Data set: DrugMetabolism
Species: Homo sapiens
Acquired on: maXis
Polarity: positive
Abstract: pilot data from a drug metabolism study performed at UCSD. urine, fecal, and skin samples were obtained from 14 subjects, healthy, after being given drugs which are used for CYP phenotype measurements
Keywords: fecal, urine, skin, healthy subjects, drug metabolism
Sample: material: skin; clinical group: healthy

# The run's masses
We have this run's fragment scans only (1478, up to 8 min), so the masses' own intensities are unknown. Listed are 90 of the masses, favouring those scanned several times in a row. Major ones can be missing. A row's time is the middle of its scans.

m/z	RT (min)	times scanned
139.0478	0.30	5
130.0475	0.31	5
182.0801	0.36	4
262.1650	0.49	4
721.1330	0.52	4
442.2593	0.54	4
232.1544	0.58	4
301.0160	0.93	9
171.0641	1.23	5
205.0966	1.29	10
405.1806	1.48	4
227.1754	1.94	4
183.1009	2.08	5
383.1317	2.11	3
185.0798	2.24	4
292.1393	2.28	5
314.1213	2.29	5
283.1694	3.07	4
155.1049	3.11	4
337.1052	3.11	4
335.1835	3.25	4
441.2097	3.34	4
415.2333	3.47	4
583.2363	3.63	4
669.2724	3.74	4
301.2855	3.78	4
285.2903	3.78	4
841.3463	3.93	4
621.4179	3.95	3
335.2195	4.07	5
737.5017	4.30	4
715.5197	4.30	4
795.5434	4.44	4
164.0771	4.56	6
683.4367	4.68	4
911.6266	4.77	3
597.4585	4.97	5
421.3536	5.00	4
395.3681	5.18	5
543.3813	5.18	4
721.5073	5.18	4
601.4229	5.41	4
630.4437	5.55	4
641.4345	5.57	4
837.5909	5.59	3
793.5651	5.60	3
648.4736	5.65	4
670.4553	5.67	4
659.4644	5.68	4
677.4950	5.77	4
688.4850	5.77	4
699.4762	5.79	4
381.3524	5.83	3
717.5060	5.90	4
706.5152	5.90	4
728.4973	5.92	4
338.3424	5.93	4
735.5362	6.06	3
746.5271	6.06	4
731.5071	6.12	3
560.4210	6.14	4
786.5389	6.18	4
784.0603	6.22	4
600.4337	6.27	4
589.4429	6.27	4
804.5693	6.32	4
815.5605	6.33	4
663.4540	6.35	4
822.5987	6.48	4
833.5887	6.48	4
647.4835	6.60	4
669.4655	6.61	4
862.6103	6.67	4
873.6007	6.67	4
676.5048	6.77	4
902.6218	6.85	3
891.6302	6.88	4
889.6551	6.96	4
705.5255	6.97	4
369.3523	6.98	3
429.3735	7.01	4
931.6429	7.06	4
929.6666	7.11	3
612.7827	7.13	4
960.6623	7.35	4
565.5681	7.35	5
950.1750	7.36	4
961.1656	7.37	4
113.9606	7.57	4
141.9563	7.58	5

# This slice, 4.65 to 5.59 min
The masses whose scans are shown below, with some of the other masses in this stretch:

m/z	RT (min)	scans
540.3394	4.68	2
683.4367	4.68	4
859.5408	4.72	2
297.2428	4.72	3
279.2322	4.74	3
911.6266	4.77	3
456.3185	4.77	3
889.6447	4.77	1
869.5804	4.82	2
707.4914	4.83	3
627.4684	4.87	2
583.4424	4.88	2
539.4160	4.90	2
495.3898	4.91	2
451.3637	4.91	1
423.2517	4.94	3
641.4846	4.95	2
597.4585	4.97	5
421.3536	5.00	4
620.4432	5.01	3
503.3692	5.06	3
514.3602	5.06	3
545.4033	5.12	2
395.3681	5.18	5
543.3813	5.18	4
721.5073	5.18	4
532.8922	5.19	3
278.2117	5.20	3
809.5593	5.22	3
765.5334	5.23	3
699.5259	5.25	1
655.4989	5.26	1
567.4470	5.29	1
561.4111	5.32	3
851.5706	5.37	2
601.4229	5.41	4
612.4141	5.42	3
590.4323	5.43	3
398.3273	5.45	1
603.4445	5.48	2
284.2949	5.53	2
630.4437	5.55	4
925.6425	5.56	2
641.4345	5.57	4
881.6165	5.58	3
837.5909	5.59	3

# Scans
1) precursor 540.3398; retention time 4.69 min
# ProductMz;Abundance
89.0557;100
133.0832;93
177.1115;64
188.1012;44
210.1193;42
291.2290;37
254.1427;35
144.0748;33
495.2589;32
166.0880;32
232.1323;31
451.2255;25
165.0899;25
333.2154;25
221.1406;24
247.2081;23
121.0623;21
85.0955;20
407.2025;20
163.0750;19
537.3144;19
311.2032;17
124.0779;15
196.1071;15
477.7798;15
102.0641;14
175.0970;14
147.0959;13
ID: Small ions: 144.0748 C5H10N3O2+, 102.0641 C3H8N3O+. Formula: undetermined. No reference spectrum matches.

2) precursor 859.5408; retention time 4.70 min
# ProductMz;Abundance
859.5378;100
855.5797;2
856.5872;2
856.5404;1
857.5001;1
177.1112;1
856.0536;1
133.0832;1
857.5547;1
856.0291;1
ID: Ion formula probably C43H80NaO15+. This scan alone may not settle the call.

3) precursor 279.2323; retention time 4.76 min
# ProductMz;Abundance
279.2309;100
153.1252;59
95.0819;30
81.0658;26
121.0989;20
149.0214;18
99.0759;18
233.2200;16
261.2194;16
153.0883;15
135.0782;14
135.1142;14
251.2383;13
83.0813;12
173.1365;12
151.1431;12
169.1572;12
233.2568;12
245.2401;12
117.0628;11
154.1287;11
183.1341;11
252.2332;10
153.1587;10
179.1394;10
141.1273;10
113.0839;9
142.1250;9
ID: Ion formula probably C18H31O2+. Much of the strong signal is not assigned to this ion.

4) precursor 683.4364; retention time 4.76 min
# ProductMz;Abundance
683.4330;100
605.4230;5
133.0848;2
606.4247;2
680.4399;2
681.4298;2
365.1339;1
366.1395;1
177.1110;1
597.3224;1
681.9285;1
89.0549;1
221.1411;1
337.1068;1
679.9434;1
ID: Candidate ion formulas, none certain: C37H63O11+, score 0.17. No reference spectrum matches.

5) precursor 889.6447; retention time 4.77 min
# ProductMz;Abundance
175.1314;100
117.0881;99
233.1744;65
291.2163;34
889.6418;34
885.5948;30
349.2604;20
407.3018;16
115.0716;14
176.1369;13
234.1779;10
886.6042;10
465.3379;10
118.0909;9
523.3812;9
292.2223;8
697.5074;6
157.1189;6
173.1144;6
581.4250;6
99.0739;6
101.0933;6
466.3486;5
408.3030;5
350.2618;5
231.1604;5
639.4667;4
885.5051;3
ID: [M+H]+ of C45H92O16; best candidate, uncertain: CC(O)COC(C)COC(C)COC(C)COC(C)COC(C)COC(C)COC(C)COC(C)COC(C)COC(C)COC(C)COC(C)COC(C)COC(C)CO. (p = 0.68).
Assigned peaks:
- 175.1314 = C9H19O3+
- 231.1604 = C12H23O4+
- 233.1744 = C12H25O4+
- 291.2163 = C15H31O5+
- 349.2604 = C18H37O6+
- 407.3018 = C21H43O7+
- 523.3812 = C27H55O9+
- 581.4250 = C30H61O10+
- 639.4667 = C33H67O11+
- 697.5074 = C36H73O12+ (loss of C9H20O4)
- 889.6418 = C45H93O16+ (precursor)
Chance of each structure for C45H92O16 [M+H]+:
- CC(O)COC(C)COC(C)COC(C)COC(C)COC(C)COC(C)COC(C)COC(C)COC(C)COC(C)COC(C)COC(C)COC(C)COC(C)CO, p=0.68
- not listed, p=0.32

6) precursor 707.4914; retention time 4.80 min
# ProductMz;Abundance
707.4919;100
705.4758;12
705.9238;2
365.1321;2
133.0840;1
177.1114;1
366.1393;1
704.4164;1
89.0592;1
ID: Ion formula probably C35H72NaO12+. This ion alone may not settle the call.

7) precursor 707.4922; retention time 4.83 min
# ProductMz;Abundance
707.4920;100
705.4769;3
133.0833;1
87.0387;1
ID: Ion formula probably C35H72NaO12+. This ion alone may not settle the call.

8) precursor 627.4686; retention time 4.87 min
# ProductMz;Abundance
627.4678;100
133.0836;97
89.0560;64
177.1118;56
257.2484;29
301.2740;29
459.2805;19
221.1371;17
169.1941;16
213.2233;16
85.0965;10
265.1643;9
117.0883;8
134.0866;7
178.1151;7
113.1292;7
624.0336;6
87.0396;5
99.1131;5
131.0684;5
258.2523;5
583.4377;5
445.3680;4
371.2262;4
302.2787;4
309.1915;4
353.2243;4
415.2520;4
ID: Ion formula probably C32H67O11+. This scan alone may not settle the call.

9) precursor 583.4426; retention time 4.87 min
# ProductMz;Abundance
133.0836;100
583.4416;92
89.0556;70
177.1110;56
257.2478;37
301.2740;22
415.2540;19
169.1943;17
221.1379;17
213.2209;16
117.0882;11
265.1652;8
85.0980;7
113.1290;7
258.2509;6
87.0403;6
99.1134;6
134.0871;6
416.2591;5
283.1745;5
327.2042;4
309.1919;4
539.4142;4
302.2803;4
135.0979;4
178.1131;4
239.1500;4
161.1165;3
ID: [M+H]+ of C30H62O10; a weak lead is Polidocanol, CCCCCCCCCCCCOCCOCCOCCOCCOCCOCCOCCOCCOCCO or something close to it. (p = 0.58).
Assigned peaks:
- 133.0836 = C6H13O3+
- 169.1943 = C12H25+
- 177.1110 = C8H17O4+
- 213.2209 = C14H29O+
- 221.1379 = C10H21O5+
- 257.2478 = C16H33O2+
- 265.1652 = C12H25O6+
- 283.1745 = C12H27O7+
- 301.2740 = C18H37O3+
- 309.1919 = C14H29O7+
- 415.2540 = C18H39O10+ (loss of C12H24)
- 539.4142 = C28H59O9+ (loss of C2H4O)
- 583.4416 = C30H63O10+ (precursor)

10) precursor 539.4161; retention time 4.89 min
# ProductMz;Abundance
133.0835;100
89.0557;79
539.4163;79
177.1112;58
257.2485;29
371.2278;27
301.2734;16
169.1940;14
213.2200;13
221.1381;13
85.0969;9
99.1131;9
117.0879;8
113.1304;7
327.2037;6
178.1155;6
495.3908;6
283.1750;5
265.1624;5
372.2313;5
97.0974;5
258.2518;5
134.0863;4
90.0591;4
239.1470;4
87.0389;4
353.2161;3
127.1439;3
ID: The ion is C28H59O9+.

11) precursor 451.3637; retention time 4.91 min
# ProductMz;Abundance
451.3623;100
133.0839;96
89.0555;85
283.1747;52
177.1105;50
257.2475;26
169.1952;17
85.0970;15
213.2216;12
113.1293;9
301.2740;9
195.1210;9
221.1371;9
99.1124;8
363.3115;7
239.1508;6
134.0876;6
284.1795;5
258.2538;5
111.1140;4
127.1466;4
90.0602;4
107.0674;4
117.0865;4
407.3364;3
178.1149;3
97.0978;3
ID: Ion C24H51O7+, likely [M+H]+ of C24H50O7; structure open. (p = 0.99).
Assigned peaks:
- 127.1466 = C9H19+
- 169.1952 = C12H25+
- 195.1210 = C8H19O5+
- 213.2216 = C14H29O+
- 257.2475 = C16H33O2+ (loss of C8H18O5)
- 283.1747 = C12H27O7+ (loss of C12H24)
- 301.2740 = C18H37O3+ (loss of C6H14O4)
- 363.3115 = C20H43O5+ (loss of C4H8O2)
- 451.3623 = C24H51O7+ (precursor)
Chance of each structure for C24H50O7 [M+H]+:
- Hexaethylene glycol monododecyl ether, CCCCCCCCCCCCOCCOCCOCCOCCOCCOCCO, p=0.46
- not listed, p=0.54

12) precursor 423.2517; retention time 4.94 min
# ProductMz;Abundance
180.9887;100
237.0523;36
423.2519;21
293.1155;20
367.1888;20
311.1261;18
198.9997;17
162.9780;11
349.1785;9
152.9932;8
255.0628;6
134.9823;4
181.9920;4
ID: [M+H]+ of C20H39O7P, probably dibutyl 2-dibutoxyphosphorylbutanedioate, CCCCOC(=O)CC(C(=O)OCCCC)P(=O)(OCCCC)OCCCC. (p = 0.76).
Assigned peaks:
- 134.9823 = C3H4O4P+
- 152.9932 = C3H6O5P+
- 162.9780 = C4H4O5P+
- 180.9887 = C4H6O6P+
- 237.0523 = C8H14O6P+ (loss of C12H26O)
- 255.0628 = C8H16O7P+ (loss of C12H24)
- 293.1155 = C12H22O6P+ (loss of C8H18O)
- 311.1261 = C12H24O7P+ (loss of C8H16)
- 349.1785 = C16H30O6P+ (loss of C4H10O)
- 367.1888 = C16H32O7P+ (loss of C4H8)
- 423.2519 = C20H40O7P+ (precursor)
Chance of each structure for C20H39O7P [M+H]+:
- dibutyl 2-dibutoxyphosphorylbutanedioate, CCCCOC(=O)CC(C(=O)OCCCC)P(=O)(OCCCC)OCCCC, p=0.76
- not listed, p=0.24

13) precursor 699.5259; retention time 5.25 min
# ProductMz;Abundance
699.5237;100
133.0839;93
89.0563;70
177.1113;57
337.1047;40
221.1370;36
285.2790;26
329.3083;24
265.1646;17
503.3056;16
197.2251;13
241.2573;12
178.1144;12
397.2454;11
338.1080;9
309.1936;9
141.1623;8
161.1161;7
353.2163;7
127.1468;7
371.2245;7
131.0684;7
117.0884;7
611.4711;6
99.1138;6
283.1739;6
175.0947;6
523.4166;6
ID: Ion C36H75O12+, likely [M+H]+ of C36H74O12; structure open. (p = 0.94). Class: Organooxygen compounds.
Assigned peaks:
- 127.1468 = C9H19+
- 131.0684 = C6H11O3+
- 133.0839 = C6H13O3+
- 141.1623 = C10H21+
- 161.1161 = C8H17O3+
- 175.0947 = C8H15O4+
- 177.1113 = C8H17O4+
- 197.2251 = C14H29+
- 221.1370 = C10H21O5+
- 265.1646 = C12H25O6+
- 283.1739 = C12H27O7+
- 285.2790 = C18H37O2+
- 353.2163 = C16H33O8+
- 371.2245 = C16H35O9+
- 397.2454 = C18H37O9+
- 503.3056 = C22H47O12+ (loss of C14H28)
- 523.4166 = C28H59O8+ (loss of C8H16O4)
- 611.4711 = C32H67O10+ (loss of C4H8O2)
- 699.5237 = C36H75O12+ (precursor)
Chance of each structure for C36H74O12 [M+H]+:
- CCCCCCCCCCCCCCOCCOCCOCCOCCOCCOCCOCCOCCOCCOCCOCCO, p=0.47
- not listed, p=0.53

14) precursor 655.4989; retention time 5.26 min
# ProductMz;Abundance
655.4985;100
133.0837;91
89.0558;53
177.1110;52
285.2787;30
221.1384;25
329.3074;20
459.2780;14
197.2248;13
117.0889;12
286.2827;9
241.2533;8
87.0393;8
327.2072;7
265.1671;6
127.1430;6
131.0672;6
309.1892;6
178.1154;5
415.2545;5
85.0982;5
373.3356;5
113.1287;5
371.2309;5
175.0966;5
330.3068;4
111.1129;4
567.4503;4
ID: Ion C34H71O11+, likely [M+H]+ of C34H70O11; structure open. (p = 0.97).
Assigned peaks:
- 117.0889 = C6H13O2+
- 133.0837 = C6H13O3+
- 175.0966 = C8H15O4+
- 177.1110 = C8H17O4+
- 197.2248 = C14H29+
- 221.1384 = C10H21O5+
- 241.2533 = C16H33O+
- 285.2787 = C18H37O2+
- 309.1892 = C14H29O7+
- 415.2545 = C18H39O10+
- 459.2780 = C20H43O11+ (loss of C14H28)
- 567.4503 = C30H63O9+ (loss of C4H8O2)
- 655.4985 = C34H71O11+ (precursor)
Chance of each structure for C34H70O11 [M+H]+:
- CCCCCCCCCCCCCCOCCOCCOCCOCCOCCOCCOCCOCCOCCOCCO, p=0.47
- not listed, p=0.53

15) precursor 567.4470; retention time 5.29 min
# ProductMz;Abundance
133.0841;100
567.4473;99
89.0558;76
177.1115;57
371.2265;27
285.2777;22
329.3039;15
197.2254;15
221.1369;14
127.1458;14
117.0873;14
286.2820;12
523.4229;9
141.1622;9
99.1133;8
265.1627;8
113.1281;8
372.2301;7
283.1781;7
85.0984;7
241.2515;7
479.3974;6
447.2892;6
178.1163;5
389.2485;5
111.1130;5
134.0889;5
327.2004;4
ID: Ion C30H63O9+, likely [M+H]+ of C30H62O9; structure open. (p = 0.96).
Assigned peaks:
- 133.0841 = C6H13O3+
- 141.1622 = C10H21+
- 177.1115 = C8H17O4+
- 197.2254 = C14H29+
- 221.1369 = C10H21O5+
- 241.2515 = C16H33O+
- 265.1627 = C12H25O6+
- 285.2777 = C18H37O2+
- 327.2004 = C14H31O8+
- 329.3039 = C20H41O3+
- 371.2265 = C16H35O9+ (loss of C14H28)
- 523.4229 = C28H59O8+ (loss of C2H4O)
- 567.4473 = C30H63O9+ (precursor)
Chance of each structure for C30H62O9 [M+H]+:
- CCCCCCCCCCCCCCOCCOCCOCCOCCOCCOCCOCCOCCO, p=0.49
- not listed, p=0.51

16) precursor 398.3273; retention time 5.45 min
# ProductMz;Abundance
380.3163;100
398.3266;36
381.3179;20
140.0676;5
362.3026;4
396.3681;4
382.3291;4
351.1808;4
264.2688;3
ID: The ion is C23H44NO4+. (p = 0.99).
Assigned peaks:
- 362.3026 = C23H40NO2+ (loss of 2 H2O)
- 380.3163 = C23H42NO3+ (loss of H2O)
- 398.3266 = C23H44NO4+ (precursor)

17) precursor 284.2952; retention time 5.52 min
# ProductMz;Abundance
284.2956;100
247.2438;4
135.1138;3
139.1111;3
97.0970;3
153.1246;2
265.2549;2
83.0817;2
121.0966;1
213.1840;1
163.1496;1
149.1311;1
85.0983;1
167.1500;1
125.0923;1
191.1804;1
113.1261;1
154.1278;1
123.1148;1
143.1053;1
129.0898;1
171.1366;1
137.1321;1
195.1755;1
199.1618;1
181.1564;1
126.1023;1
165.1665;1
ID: Ion formula probably C18H38NO+.

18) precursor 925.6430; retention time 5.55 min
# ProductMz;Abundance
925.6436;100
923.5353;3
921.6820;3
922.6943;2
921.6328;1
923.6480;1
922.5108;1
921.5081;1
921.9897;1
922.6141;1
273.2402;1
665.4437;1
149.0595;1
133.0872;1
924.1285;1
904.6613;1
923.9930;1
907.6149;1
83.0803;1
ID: Ion formula probably C46H94NaO16+. This ion alone may not settle the call.

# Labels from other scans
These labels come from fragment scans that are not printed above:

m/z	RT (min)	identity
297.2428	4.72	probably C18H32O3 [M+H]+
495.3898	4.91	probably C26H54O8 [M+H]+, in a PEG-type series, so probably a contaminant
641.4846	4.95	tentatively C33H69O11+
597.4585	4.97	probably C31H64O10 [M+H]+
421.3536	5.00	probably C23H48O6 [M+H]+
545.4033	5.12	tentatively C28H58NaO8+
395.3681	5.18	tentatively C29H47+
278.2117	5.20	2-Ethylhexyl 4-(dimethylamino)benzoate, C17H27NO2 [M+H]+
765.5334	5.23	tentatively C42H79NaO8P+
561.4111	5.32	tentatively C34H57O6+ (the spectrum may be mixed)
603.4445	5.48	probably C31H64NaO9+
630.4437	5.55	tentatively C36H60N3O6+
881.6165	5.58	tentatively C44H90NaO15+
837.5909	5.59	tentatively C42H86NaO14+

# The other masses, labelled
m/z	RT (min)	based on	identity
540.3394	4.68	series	likely an ethoxylated polymer, in a series 44.026 Da apart in neutral mass
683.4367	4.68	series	likely an ethoxylated polymer, in a series 44.026 Da apart in neutral mass
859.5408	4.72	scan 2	tentatively C43H80NaO15+, in a PEG-type series, so probably a contaminant
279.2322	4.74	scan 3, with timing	probably [M+H-H2O]+ of the molecule that gives 297.2428 (C18H32O3)
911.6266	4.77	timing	probably [M+Na]+ of the molecule that gives 889.6447 (C45H92O16), usually a lab contaminant
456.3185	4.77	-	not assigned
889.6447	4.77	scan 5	tentatively CC(O)COC(C)COC(C)COC(C)COC(C)COC(C)COC(C)COC(C)COC(C)COC(C)COC(C)COC(C)COC(C)COC(C)COC(C)CO, C45H92O16 [M+H]+, usually a lab contaminant
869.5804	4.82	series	likely an ethoxylated polymer, in a series 44.026 Da apart in neutral mass
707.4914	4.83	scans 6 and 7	tentatively C35H72NaO12+
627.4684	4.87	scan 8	tentatively C32H67O11+, in a PEG-type series, so probably a contaminant
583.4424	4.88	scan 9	tentatively Polidocanol or an isomer, C30H62O10 [M+H]+, usually a lab contaminant
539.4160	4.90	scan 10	probably C28H59O9+, in a PEG-type series, so probably a contaminant
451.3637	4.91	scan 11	probably C24H50O7 [M+H]+, in a PEG-type series, so probably a contaminant
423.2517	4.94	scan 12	likely dibutyl 2-dibutoxyphosphorylbutanedioate, C20H39O7P [M+H]+, usually a lab contaminant
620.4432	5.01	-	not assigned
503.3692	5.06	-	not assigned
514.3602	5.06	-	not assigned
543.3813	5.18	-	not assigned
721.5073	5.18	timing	probably [M+Na]+ of the molecule that gives 699.5259 (C36H74O12), in a PEG-type series, so probably a contaminant
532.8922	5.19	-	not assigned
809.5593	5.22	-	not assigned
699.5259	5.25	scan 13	probably C36H74O12 [M+H]+, in a PEG-type series, so probably a contaminant
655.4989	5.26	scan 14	probably C34H70O11 [M+H]+, in a PEG-type series, so probably a contaminant
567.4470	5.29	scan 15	probably C30H62O9 [M+H]+, in a PEG-type series, so probably a contaminant
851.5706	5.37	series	likely an ethoxylated polymer, in a series 44.026 Da apart in neutral mass
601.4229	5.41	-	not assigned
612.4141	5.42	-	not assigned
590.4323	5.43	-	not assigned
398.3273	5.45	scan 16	C23H44NO4+
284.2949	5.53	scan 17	tentatively C18H38NO+
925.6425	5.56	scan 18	tentatively C46H94NaO16+
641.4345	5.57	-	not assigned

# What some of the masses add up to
- At 4.72 min, 2 masses probably come from one molecule, C18H32O3: 297.2428 [M+H]+ and 279.2322 [M+H-H2O]+.
- At 4.77 min, 2 masses probably come from one molecule, tentatively CC(O)COC(C)COC(C)COC(C)COC(C)COC(C)COC(C)COC(C)COC(C)COC(C)COC(C)COC(C)COC(C)COC(C)COC(C)CO (C45H92O16), usually a lab contaminant: 889.6447 [M+H]+ and 911.6266 [M+Na]+.
- At 5.25 min, 2 masses probably come from one molecule, C36H74O12, in a PEG-type series, so probably a contaminant: 699.5259 [M+H]+ and 721.5073 [M+Na]+.